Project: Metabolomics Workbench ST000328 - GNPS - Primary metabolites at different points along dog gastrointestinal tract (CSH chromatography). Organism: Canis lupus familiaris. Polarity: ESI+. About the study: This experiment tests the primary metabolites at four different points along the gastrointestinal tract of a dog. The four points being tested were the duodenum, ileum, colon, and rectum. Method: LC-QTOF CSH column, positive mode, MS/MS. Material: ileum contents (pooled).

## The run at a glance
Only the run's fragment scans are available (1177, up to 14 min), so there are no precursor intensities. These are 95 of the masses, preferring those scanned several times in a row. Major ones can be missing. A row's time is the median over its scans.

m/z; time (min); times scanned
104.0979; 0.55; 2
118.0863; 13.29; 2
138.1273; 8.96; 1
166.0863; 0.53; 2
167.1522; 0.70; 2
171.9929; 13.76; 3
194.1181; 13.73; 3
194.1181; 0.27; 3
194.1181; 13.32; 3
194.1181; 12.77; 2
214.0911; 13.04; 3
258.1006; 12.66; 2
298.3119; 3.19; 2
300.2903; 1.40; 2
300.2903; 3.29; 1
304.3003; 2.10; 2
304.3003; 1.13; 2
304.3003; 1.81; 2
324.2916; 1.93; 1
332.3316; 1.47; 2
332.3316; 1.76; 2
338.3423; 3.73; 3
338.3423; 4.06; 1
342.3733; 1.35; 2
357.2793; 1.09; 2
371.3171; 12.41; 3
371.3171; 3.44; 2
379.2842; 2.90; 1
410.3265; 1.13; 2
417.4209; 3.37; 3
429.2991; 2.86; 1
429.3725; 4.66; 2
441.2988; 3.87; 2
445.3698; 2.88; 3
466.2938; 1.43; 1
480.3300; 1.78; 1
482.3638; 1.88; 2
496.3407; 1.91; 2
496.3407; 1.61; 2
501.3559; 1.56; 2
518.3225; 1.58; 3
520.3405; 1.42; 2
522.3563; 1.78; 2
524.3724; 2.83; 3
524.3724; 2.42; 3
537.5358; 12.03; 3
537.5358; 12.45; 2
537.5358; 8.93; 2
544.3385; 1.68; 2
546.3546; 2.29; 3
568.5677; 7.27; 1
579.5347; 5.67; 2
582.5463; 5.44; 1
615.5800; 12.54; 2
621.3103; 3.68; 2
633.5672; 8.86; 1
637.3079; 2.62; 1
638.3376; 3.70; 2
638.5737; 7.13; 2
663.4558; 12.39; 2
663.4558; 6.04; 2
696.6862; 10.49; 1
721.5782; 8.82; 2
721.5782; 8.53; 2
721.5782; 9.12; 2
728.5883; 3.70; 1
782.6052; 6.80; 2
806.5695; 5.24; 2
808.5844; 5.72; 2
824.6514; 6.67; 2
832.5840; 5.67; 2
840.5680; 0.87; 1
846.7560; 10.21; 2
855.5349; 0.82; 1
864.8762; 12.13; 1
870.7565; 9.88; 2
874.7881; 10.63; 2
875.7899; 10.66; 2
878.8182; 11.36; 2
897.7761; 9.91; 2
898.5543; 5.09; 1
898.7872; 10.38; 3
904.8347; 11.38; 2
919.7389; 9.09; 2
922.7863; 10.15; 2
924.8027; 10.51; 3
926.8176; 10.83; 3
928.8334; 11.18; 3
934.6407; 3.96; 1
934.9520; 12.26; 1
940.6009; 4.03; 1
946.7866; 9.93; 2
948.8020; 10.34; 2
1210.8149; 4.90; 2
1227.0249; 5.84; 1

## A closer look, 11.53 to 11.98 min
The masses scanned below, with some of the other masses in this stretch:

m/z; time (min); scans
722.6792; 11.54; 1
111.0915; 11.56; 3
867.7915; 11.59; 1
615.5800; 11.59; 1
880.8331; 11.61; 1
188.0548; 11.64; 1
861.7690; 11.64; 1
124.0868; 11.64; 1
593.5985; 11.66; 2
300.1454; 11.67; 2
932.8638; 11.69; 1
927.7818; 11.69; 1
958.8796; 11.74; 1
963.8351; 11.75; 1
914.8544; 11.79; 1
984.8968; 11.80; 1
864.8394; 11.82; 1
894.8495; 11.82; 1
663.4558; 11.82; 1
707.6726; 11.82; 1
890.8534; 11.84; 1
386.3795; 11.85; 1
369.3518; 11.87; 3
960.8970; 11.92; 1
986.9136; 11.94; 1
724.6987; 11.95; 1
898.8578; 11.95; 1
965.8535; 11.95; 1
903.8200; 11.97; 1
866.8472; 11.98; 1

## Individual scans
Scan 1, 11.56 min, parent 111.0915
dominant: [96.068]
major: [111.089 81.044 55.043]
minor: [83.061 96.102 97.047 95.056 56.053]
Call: Composition C6H11N2+; not identified further. Likely class: Azoles.

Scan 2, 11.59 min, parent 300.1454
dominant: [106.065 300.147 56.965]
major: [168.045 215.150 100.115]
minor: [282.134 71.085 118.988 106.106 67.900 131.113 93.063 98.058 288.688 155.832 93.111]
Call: Neutral losses: H2O to 282.134. Low-mass fragments fit 106.065 C7H8N+, 71.085 C5H11+. No confident formula. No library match.

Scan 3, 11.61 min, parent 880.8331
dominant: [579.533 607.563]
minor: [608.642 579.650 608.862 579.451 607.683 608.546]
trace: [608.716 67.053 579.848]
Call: Fragment formulas: 607.563 C39H75O4+, 579.533 C37H71O4+, 67.053 C5H7+. Lipid: TG 52:0 (C55H106O6, [M+NH4]+).

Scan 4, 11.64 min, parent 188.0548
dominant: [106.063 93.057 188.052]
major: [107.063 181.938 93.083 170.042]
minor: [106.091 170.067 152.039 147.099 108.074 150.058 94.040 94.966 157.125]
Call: Neutral losses: H2O to 170.042. Low-mass fragments fit 94.040 C4H4N3+. No confident formula. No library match.

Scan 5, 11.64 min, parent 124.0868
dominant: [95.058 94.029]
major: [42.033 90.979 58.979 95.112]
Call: Low-mass fragments fit 42.033 C2H4N+. No confident formula. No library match.

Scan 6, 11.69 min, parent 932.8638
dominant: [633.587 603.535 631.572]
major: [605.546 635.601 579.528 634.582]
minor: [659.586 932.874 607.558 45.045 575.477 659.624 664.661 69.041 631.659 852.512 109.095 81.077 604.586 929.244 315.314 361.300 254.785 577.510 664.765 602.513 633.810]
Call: Composition C59H114NO6+; not identified further.

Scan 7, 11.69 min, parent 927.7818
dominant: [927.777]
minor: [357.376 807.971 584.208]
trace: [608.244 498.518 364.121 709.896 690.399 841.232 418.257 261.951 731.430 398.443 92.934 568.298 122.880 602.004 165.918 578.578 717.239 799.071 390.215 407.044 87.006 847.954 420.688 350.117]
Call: Composition C57H108KO6+; not identified further. Another ion of the same compound would help confirm this.

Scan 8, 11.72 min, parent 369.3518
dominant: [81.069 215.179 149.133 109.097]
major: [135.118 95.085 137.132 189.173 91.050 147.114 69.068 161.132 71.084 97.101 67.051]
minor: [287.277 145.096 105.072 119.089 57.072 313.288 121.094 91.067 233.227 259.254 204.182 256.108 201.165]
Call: Neutral losses: C4H8 to 313.288. Composition C27H45+; not identified further.

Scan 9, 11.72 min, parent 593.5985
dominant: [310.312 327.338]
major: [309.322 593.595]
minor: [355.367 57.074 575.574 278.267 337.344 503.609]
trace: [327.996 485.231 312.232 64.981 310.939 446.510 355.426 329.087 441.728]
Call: Composition C38H77N2O2+; not identified further. This scan alone may not settle the call.

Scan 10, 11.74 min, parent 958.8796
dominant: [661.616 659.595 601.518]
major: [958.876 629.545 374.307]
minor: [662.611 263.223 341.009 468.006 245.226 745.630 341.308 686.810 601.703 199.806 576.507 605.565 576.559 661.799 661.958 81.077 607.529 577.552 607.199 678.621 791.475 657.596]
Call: Composition C61H116NO6+; not identified further. Likely class: Glycerolipids.

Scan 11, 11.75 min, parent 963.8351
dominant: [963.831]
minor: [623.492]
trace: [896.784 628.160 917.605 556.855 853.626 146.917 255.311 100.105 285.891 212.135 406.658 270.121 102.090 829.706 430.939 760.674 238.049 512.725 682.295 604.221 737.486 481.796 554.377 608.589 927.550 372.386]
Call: Composition C61H112NaO6+; not identified further. Another ion of the same compound would help confirm this.

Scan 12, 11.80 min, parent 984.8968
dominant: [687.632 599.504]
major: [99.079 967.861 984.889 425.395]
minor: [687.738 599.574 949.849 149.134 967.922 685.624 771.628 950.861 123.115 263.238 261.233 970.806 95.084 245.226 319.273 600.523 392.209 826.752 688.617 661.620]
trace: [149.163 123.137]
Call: Neutral losses: NH3 to 967.861. Composition C63H118NO6+; not identified further.

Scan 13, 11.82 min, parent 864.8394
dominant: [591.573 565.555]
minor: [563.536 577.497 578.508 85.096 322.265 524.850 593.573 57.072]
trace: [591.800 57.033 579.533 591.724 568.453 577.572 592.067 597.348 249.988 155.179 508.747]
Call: Composition C55H110NO5+; not identified further.

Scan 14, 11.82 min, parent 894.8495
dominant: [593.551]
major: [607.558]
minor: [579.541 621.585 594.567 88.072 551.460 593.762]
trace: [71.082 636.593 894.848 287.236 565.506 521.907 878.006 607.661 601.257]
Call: Composition C56H112NO6+; not identified further.

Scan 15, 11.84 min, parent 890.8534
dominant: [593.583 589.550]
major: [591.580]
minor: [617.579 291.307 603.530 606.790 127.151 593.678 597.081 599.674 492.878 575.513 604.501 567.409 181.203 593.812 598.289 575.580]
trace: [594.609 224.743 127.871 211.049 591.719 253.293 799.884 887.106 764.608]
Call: Tentative composition C57H112NO5+.

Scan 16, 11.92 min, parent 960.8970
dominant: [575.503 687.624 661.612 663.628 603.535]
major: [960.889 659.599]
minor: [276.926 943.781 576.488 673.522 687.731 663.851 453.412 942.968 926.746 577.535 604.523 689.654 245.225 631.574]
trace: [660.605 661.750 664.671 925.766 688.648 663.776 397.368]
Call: Assigned ions: 687.624 C45H83O4+, 663.628 C43H83O4+, 661.612 C43H81O4+, 575.503 C37H67O4+. triacylglycerol; TG 58:2; C61H114O6; [M+NH4]+.

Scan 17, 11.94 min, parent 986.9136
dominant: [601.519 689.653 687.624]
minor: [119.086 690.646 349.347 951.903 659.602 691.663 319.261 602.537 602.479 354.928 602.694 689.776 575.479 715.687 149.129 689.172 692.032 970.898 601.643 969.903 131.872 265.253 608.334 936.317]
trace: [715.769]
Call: Tentative composition C63H120NO6+.

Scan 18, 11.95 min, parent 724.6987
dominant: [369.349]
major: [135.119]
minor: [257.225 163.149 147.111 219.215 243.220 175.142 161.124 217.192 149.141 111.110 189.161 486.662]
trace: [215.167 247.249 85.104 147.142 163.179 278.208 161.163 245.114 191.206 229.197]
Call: Fragments are those of a cholesteryl ester. Mass fits CE 22:1, C49H86O2, as [M+NH4]+.

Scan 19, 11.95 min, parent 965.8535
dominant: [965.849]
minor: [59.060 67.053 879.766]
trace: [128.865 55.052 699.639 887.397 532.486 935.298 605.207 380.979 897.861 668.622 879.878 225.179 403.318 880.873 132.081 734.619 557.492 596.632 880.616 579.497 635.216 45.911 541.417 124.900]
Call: Elutes with scan 16, and the two masses fit one molecule, C61H114O6, as [M+NH4]+ there and [M+Na]+ here. That would make the ion C61H114NaO6+.

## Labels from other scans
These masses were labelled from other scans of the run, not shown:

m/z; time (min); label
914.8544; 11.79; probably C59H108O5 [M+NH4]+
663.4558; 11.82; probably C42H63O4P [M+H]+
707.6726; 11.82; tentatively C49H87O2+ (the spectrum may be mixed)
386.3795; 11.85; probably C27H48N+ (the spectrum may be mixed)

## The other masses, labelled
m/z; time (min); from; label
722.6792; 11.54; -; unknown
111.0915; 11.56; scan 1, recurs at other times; C6H11N2+ (perhaps background, or a peak's tail)
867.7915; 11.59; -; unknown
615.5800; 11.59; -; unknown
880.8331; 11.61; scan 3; TG 52:0, C55H106O6 [M+NH4]+
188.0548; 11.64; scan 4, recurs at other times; unknown (perhaps background, or a peak's tail)
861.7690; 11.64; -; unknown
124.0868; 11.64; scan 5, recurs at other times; unknown (perhaps background, or a peak's tail)
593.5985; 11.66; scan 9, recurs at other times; probably C38H77N2O2+ (perhaps background, or a peak's tail)
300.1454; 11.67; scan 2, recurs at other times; unknown (perhaps background, or a peak's tail)
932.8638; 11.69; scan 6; probably C59H114NO6+
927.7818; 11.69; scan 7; probably C57H108KO6+
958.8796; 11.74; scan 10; C61H116NO6+
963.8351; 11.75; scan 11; probably C61H112NaO6+
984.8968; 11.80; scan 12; probably C63H118NO6+
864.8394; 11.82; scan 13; probably C55H110NO5+
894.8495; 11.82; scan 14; probably C56H112NO6+
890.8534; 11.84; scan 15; tentatively C57H112NO5+
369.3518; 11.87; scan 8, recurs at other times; probably C27H45+ (perhaps background, or a peak's tail)
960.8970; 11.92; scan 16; TG 58:2, C61H114O6 [M+NH4]+
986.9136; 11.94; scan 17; tentatively C63H120NO6+
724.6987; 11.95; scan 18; CE 22:1, C49H86O2 [M+NH4]+
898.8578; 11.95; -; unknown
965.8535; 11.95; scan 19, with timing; probably [M+Na]+ of the molecule that gives 960.8970 (TG 58:2)
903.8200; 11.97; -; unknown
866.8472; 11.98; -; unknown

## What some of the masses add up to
- At 11.92 min, 2 masses probably come from one molecule, TG 58:2 (C61H114O6): 960.8970 [M+NH4]+ and 965.8535 [M+Na]+.